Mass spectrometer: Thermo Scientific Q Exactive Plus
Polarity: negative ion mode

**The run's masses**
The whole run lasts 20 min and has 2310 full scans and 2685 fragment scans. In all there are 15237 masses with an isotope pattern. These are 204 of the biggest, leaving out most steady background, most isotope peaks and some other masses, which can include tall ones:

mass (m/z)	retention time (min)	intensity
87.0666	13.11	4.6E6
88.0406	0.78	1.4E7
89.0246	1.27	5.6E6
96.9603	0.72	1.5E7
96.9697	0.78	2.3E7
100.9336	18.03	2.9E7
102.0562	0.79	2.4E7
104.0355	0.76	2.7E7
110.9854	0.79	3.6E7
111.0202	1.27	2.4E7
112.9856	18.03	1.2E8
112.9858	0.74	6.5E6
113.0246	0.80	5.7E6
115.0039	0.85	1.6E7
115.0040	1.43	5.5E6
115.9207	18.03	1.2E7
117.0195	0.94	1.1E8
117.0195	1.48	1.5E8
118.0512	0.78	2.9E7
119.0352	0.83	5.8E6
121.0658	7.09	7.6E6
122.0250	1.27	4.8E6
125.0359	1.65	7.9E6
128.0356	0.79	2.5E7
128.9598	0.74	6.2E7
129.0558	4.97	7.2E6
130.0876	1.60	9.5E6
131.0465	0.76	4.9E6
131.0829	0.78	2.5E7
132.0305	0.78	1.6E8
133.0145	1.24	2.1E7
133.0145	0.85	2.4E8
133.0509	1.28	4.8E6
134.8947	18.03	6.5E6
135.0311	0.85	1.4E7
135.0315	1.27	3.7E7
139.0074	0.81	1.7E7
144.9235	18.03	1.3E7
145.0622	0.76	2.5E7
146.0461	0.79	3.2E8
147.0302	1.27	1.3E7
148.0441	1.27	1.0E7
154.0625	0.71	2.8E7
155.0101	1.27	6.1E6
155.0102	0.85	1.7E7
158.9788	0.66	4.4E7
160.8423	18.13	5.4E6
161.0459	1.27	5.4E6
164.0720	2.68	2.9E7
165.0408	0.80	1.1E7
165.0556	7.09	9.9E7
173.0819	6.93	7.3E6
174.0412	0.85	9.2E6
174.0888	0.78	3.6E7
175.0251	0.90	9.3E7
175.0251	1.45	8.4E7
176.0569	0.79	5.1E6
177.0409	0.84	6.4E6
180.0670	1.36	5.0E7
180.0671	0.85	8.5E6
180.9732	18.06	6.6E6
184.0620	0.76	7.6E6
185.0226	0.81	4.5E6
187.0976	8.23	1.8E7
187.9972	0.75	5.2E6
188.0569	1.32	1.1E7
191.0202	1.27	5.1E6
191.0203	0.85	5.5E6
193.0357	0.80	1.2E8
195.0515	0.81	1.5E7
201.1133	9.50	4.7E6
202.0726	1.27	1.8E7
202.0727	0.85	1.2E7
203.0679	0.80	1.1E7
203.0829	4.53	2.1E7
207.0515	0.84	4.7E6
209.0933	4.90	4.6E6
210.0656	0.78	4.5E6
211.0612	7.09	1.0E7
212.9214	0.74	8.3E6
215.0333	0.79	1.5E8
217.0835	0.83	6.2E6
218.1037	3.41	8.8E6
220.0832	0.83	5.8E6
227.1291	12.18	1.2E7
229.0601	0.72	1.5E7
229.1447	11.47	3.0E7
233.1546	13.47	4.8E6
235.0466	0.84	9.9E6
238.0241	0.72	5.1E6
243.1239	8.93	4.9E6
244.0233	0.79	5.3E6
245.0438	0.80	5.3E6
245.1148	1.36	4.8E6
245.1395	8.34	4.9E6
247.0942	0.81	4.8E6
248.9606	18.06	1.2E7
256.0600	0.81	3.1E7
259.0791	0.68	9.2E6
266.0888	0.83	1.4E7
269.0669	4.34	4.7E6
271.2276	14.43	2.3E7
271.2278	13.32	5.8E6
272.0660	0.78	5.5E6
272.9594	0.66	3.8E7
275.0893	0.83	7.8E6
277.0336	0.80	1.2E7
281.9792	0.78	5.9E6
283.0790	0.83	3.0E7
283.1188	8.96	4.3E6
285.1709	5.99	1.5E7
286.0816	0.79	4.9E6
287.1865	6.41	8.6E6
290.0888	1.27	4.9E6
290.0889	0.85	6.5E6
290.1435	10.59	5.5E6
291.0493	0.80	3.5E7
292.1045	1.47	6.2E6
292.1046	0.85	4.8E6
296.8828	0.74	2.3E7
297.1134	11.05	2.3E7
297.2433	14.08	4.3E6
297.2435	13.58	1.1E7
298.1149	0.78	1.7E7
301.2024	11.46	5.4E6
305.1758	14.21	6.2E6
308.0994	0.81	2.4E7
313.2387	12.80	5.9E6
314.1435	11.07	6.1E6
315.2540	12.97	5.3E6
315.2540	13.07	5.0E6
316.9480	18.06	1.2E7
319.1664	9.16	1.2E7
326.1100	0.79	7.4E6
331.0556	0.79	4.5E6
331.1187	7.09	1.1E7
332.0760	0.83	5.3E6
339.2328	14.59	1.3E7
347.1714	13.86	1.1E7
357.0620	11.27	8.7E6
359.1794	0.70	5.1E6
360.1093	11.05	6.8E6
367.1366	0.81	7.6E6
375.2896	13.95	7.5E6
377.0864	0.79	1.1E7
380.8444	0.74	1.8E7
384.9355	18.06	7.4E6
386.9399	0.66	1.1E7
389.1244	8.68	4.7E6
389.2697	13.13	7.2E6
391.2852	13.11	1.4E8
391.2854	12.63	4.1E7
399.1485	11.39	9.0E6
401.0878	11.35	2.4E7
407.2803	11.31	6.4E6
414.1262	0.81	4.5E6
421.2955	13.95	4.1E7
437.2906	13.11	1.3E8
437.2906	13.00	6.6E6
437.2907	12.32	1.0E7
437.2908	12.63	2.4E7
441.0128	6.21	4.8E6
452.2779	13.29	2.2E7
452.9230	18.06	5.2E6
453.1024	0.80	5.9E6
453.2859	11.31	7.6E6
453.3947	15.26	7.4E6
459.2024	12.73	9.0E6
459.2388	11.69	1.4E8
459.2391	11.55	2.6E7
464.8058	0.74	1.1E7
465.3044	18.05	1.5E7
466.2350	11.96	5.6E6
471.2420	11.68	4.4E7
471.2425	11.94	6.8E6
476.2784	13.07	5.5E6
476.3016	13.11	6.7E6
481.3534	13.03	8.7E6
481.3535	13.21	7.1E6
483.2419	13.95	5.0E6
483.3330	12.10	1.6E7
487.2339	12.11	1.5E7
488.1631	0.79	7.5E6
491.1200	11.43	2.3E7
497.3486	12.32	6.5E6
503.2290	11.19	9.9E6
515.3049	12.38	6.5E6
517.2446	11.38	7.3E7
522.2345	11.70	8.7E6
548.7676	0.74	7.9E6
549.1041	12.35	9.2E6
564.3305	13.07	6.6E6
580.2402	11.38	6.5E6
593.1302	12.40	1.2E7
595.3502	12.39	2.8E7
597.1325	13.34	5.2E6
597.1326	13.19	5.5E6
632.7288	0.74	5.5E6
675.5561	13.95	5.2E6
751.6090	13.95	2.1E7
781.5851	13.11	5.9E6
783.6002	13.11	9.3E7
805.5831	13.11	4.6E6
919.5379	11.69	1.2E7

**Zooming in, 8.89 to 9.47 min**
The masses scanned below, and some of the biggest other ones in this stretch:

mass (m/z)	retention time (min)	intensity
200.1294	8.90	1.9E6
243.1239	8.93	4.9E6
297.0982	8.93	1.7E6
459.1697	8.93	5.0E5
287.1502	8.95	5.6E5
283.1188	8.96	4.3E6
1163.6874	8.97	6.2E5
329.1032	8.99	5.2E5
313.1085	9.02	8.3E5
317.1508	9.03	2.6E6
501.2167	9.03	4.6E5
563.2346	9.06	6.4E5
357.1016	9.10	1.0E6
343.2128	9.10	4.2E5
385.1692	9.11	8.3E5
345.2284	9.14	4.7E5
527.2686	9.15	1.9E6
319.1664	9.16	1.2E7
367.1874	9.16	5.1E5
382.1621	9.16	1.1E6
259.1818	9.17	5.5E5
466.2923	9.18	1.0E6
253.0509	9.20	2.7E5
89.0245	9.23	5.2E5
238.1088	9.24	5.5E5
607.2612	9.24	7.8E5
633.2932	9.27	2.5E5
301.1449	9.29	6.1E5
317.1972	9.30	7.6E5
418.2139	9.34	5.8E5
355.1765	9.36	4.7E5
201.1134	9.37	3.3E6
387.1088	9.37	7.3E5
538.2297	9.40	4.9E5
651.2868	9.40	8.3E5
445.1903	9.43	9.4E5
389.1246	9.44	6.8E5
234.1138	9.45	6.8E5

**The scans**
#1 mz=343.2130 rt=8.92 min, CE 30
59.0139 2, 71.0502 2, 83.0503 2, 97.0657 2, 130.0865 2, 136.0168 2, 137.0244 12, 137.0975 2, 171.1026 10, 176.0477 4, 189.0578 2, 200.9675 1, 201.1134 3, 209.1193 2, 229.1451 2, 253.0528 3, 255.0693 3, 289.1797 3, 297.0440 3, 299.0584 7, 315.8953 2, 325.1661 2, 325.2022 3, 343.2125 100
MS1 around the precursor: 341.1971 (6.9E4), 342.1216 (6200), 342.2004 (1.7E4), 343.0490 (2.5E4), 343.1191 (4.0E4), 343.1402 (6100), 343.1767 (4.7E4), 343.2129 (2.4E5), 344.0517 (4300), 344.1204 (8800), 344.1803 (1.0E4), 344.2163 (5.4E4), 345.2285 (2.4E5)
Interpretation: Ion formula probably C18H31O6-. Confidence 0.81.
Assigned peaks: 59.0139 C2H3O2-; 71.0502 C4H7O-; 83.0503 C5H7O-; 97.0657 C6H9O-; 136.0168 C7H4O3-•; 137.0244 C7H5O3-; 137.0975 C9H13O-; 171.1026 C9H15O3-; 176.0477 C10H8O3-•; 201.1134 C10H17O4-; 209.1193 C12H17O3-; 229.1451 C12H21O4-; 289.1797 C18H25O3- (3 H2O lost); 325.2022 C18H29O5- (H2O lost); 343.2125 C18H31O6- precursor

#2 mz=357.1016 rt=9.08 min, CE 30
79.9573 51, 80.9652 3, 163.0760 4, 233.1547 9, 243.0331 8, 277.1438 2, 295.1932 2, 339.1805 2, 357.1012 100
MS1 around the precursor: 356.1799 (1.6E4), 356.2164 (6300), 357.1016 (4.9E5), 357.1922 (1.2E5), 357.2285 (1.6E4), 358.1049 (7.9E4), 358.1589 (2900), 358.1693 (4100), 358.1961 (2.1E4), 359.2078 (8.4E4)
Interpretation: Tentatively Cc1c(C)c2c(c(C)c1OS(=O)(=O)O)CCC(C)(CCC(=O)O)O2 (C16H22O7S, [M-H]-). Confidence 0.67.
Assigned peaks: 80.9652 HO3S-; 163.0760 C10H11O2-; 233.1547 C15H21O2-; 243.0331 C10H11O5S-; 277.1438 C16H21O4- (SO3 lost); 357.1012 C16H21O7S- precursor
Ranked candidates for C16H22O7S [M-H]-: 0.67 Cc1c(C)c2c(c(C)c1OS(=O)(=O)O)CCC(C)(CCC(=O)O)O2; 0.09 Cc1c(C)c(OS(=O)(=O)O)c(C)c(CCC2(C)CCC(=O)O2)c1O; 0.24 something else

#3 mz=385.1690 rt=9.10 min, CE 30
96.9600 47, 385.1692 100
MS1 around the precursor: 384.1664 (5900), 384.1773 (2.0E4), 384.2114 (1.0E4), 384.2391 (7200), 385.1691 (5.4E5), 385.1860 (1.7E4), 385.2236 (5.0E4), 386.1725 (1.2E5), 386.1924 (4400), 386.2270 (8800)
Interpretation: Ion formula probably C19H29O6S-. This ion alone may not settle the call. Confidence 0.79.
Assigned peaks: 96.9600 HO4S-; 385.1692 C19H29O6S- precursor

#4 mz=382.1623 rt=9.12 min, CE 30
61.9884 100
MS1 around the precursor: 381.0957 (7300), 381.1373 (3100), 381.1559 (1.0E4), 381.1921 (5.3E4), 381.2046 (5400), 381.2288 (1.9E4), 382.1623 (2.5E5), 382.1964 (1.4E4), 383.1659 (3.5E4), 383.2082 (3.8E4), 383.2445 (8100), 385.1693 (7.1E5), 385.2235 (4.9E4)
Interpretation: Candidate ion formulas, none certain: C17H24N3O7-, score 0.53; C15H29NO8P-, score 0.21.

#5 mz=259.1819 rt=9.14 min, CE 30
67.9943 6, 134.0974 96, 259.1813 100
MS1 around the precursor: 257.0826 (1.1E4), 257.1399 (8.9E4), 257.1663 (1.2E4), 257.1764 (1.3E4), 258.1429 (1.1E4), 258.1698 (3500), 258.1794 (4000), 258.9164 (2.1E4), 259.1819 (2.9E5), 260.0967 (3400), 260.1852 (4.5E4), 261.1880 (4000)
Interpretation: C16H23N2O-; most likely C16H24N2O as [M-H]-. No structure assigned. Confidence 0.98.
Assigned peaks: 134.0974 C9H12N-; 259.1813 C16H23N2O- precursor

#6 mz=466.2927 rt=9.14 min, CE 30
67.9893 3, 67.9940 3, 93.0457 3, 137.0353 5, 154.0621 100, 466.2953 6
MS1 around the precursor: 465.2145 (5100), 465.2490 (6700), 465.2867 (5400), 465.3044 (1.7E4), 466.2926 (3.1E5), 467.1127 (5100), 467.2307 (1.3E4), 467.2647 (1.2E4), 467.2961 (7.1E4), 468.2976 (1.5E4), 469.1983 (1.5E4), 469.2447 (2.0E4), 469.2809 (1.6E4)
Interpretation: Ion formula probably C24H40N3O6-. Confidence 0.65.
Assigned peaks: 137.0353 C6H5N2O2-; 154.0621 C6H8N3O2-; 466.2953 C24H40N3O6- precursor

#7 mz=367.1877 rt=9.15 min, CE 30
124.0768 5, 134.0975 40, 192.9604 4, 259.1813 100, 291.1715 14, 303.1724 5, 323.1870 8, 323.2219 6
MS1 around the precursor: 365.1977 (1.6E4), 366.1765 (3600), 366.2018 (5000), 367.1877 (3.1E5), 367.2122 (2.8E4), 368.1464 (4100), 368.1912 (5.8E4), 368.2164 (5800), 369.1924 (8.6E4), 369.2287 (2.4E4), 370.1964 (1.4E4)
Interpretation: Candidate ion formulas, none certain: C18H27N2O6-, score 0.88. If C18H27N2O6-: assigned ions: 303.1724 C17H23N2O3-, 291.1715 C16H23N2O3-, 259.1813 C16H23N2O-, 134.0975 C9H12N-, 124.0768 C7H10NO-.

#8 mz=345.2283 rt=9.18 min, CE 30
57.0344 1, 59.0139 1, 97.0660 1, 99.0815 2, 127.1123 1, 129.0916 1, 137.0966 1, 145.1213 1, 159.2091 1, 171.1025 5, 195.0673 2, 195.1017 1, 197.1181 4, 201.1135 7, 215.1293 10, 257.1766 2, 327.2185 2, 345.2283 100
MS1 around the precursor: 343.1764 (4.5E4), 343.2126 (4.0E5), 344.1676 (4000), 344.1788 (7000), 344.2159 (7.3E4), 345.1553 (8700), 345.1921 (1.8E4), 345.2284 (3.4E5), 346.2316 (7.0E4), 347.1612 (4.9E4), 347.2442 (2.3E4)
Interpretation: C18H33O6-; most likely C18H34O6 as [M-H]-. No structure assigned. Confidence 0.99.
Assigned peaks: 57.0344 C3H5O-; 59.0139 C2H3O2-; 97.0660 C6H9O-; 99.0815 C6H11O-; 127.1123 C8H15O-; 129.0916 C7H13O2-; 137.0966 C9H13O-; 171.1025 C9H15O3-; 197.1181 C11H17O3-; 201.1135 C10H17O4-; 215.1293 C11H19O4-; 257.1766 C14H25O4- (C4H8O2 lost); 327.2185 C18H31O5- (H2O lost); 345.2283 C18H33O6- precursor
Ranked candidates for C18H34O6 [M-H]-: 0.20 CCCCCC(O)C(O)C1OC1C(O)CCCCCCCC(=O)O; 0.14 9-(5-hexyldioxolan-3-yl)-9-hydroperoxynonanoic acid, CCCCCCC1CC(C(CCCCCCCC(=O)O)OO)OO1; 0.66 something else

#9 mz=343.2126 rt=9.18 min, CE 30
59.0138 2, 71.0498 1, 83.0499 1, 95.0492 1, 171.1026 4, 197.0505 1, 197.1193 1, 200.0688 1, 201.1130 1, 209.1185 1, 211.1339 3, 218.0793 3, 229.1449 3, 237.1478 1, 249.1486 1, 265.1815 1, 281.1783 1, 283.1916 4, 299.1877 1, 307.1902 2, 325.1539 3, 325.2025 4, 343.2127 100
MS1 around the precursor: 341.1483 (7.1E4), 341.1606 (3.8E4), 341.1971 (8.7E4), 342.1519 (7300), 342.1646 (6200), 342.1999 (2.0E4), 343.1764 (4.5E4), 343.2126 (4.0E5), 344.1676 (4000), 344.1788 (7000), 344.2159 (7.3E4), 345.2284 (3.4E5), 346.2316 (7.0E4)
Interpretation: Ion formula C18H31O6-; adduct and structure open. Confidence 1.00.
Assigned peaks: 59.0138 C2H3O2-; 71.0498 C4H7O-; 83.0499 C5H7O-; 171.1026 C9H15O3-; 197.1193 C11H17O3-; 200.0688 C9H12O5-•; 201.1130 C10H17O4-; 209.1185 C12H17O3-; 211.1339 C12H19O3-; 229.1449 C12H21O4-; 249.1486 C15H21O3-; 265.1815 C16H25O3- (C2H6O3 lost); 283.1916 C16H27O4- (C2H4O2 lost); 299.1877 C16H27O5- (C2H4O lost); 307.1902 C18H27O4- (2 H2O lost); 325.2025 C18H29O5- (H2O lost); 343.2127 C18H31O6- precursor

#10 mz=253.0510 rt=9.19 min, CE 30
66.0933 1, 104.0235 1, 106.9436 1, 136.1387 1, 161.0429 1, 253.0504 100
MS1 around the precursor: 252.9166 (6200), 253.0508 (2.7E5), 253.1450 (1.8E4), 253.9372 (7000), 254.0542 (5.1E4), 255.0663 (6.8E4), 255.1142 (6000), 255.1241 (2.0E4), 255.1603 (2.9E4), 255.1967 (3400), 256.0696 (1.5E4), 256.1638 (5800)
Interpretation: Ion formula probably C15H9O4-.

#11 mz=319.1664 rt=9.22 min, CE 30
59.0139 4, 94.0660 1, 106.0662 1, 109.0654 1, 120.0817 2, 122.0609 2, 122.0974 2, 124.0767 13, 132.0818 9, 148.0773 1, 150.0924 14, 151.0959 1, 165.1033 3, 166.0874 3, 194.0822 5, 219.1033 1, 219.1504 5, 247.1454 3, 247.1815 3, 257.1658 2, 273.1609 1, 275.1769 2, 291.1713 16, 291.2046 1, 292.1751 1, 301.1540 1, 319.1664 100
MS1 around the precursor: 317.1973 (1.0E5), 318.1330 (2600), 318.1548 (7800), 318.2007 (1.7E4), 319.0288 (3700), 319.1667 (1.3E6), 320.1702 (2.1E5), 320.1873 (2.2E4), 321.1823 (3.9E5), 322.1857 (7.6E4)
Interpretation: Ion formula C17H23N2O4-; adduct and structure open. Confidence 0.99.
Assigned peaks: 59.0139 C2H3O2-; 120.0817 C8H10N-; 122.0609 C7H8NO-; 122.0974 C8H12N-; 124.0767 C7H10NO-; 132.0818 C9H10N-; 148.0773 C9H10NO-; 150.0924 C9H12NO-; 165.1033 C9H13N2O-; 166.0874 C9H12NO2-; 194.0822 C10H12NO3-; 219.1504 C13H19N2O-; 247.1454 C14H19N2O2- (C3H4O2 lost); 247.1815 C15H23N2O- (C2O3 lost); 257.1658 C16H21N2O- (CH2O3 lost); 273.1609 C16H21N2O2- (CH2O2 lost); 275.1769 C16H23N2O2- (CO2 lost); 291.1713 C16H23N2O3- (CO lost); 319.1664 C17H23N2O4- precursor

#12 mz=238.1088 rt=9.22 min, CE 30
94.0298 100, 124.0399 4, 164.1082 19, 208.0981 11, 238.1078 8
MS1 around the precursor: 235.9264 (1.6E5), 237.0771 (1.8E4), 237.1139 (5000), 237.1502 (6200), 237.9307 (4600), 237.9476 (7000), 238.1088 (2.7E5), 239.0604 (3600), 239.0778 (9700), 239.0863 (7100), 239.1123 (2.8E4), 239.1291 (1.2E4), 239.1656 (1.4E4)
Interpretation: Ion formula C12H16NO4-; adduct and structure open. Confidence 1.00.
Assigned peaks: 94.0298 C5H4NO-; 164.1082 C10H14NO- (C2H2O3 lost); 208.0981 C11H14NO3- (CH2O lost); 238.1078 C12H16NO4- precursor

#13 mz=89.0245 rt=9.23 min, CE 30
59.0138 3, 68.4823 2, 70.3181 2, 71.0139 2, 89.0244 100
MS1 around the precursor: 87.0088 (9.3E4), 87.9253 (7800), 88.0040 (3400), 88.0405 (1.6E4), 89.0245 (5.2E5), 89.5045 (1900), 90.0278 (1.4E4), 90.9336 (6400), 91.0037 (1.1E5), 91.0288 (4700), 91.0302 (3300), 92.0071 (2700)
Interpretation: Ion formula C3H5O3-; adduct and structure open. Possibly formed in the source. Confidence 1.00.
Assigned peaks: 59.0138 C2H3O2- (CH2O lost); 71.0139 C3H3O2- (H2O lost); 89.0244 C3H5O3- precursor

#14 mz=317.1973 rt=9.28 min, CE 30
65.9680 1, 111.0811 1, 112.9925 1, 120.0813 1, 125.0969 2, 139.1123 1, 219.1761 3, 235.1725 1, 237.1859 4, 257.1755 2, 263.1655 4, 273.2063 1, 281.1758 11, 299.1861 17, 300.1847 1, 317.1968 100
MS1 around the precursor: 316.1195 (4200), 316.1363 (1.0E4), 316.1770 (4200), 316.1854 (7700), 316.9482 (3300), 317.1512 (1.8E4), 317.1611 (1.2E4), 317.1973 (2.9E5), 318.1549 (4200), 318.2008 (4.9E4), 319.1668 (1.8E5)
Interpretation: C16H29O6-; most likely C16H30O6 as [M-H]-. No structure assigned. Confidence 0.98.
Assigned peaks: 111.0811 C7H11O-; 125.0969 C8H13O-; 139.1123 C9H15O-; 219.1761 C15H23O-; 237.1859 C15H25O2- (CH4O4 lost); 257.1755 C14H25O4- (C2H4O2 lost); 263.1655 C16H23O3- (3 H2O lost); 273.2063 C15H29O4- (CO2 lost); 281.1758 C16H25O4- (2 H2O lost); 299.1861 C16H27O5- (H2O lost); 317.1968 C16H29O6- precursor
Ranked candidates for C16H30O6 [M-H]-: 0.15 7,8-dihydroxyhexadecanedioic acid, O=C(O)CCCCCCCC(O)C(O)CCCCCC(=O)O; 0.09 O=C(O)CCCCCCC(O)C(O)CCCCCCC(=O)O (in silico); 0.76 something else

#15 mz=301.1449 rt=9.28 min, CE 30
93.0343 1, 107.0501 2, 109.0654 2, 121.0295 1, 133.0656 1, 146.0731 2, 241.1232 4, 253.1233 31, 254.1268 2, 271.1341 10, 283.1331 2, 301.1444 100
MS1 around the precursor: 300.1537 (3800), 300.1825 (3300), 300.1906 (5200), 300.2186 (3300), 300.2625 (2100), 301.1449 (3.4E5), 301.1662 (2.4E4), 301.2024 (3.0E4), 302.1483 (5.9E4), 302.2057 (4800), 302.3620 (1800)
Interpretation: Putatively Enterodiol (C18H22O4, [M-H]-): c1(O)cccc(CC(CO)C(CO)Cc2cccc(O)c2)c1.
Assigned peaks: 107.0501 C7H7O- (piece *Cc1cccc(O)c1); 109.0654 C7H9O-; 121.0295 C7H5O2-; 241.1232 C16H17O2- (C2H4O2 lost); 253.1233 C17H17O2- (CH4O2 lost); 271.1341 C17H19O3- (CH2O lost); 283.1331 C18H19O3- (H2O lost); 301.1444 C18H21O4- precursor

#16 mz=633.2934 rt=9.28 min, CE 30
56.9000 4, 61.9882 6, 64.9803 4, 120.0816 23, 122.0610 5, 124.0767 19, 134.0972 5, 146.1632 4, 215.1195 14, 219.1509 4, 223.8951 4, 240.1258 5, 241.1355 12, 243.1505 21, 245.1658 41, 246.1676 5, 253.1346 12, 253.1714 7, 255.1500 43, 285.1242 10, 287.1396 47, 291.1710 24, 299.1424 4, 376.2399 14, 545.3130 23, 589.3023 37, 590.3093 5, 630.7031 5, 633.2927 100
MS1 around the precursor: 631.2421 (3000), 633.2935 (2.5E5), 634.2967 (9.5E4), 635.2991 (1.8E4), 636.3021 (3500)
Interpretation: Ion formula probably C34H41N4O8-. This ion alone may not settle the call. Confidence 0.88.
Assigned peaks: 120.0816 C8H10N-; 122.0610 C7H8NO-; 124.0767 C7H10NO-; 134.0972 C9H12N-; 215.1195 C13H15N2O-; 219.1509 C13H19N2O-; 240.1258 C15H16N2O-•; 241.1355 C15H17N2O-; 243.1505 C15H19N2O-; 245.1658 C15H21N2O-; 253.1346 C16H17N2O-; 253.1714 C17H21N2-; 255.1500 C16H19N2O-; 285.1242 C16H17N2O3-; 287.1396 C16H19N2O3-; 291.1710 C16H23N2O3-; 376.2399 C24H30N3O-; 545.3130 C32H41N4O4- (C2O4 lost); 589.3023 C33H41N4O6- (CO2 lost); 633.2927 C34H41N4O8- precursor

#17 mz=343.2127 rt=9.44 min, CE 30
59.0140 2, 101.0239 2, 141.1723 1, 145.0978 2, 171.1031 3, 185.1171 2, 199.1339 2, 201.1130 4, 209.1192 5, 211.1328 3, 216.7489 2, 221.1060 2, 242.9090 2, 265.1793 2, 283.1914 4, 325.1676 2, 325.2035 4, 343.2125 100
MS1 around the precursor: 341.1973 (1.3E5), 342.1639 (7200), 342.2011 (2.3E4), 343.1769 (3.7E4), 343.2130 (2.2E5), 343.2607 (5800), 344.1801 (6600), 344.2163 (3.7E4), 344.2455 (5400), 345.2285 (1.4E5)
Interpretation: Ion formula C18H31O6-; adduct and structure open. Confidence 0.96.
Assigned peaks: 59.0140 C2H3O2-; 101.0239 C4H5O3-; 171.1031 C9H15O3-; 199.1339 C11H19O3-; 201.1130 C10H17O4-; 209.1192 C12H17O3-; 283.1914 C16H27O4- (C2H4O2 lost); 325.2035 C18H29O5- (H2O lost); 343.2125 C18H31O6- precursor

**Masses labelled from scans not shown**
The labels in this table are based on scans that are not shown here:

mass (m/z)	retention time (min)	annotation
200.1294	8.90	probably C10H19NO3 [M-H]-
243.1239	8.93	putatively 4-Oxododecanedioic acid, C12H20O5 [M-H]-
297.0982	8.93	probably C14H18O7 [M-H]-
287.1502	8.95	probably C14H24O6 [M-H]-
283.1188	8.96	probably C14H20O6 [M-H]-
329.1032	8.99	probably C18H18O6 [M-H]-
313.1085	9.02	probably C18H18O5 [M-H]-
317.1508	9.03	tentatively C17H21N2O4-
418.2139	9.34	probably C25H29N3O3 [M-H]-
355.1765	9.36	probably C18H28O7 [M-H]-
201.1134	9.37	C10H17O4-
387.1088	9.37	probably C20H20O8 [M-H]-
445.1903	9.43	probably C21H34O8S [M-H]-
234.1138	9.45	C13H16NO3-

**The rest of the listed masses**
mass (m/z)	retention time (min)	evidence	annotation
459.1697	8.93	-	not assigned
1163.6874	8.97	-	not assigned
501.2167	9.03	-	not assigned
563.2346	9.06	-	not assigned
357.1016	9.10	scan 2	tentatively Cc1c(C)c2c(c(C)c1OS(=O)(=O)O)CCC(C)(CCC(=O)O)O2, C16H22O7S [M-H]-
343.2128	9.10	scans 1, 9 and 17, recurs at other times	tentatively C18H31O6- (perhaps background, or a peak's tail)
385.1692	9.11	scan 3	tentatively C19H29O6S-
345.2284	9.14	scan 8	probably C18H34O6 [M-H]-
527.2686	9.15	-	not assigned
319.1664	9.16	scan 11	C17H23N2O4-
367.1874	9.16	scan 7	not assigned
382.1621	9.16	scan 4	not assigned
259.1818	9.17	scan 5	probably C16H24N2O [M-H]-
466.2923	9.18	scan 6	tentatively C24H40N3O6-
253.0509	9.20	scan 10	tentatively C15H9O4-
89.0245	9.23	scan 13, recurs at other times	C3H5O3- (perhaps background, or a peak's tail)
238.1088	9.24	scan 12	C12H16NO4-
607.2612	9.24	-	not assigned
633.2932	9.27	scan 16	tentatively C34H41N4O8-
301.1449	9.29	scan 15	putatively Enterodiol, C18H22O4 [M-H]-
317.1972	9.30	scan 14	probably C16H30O6 [M-H]-
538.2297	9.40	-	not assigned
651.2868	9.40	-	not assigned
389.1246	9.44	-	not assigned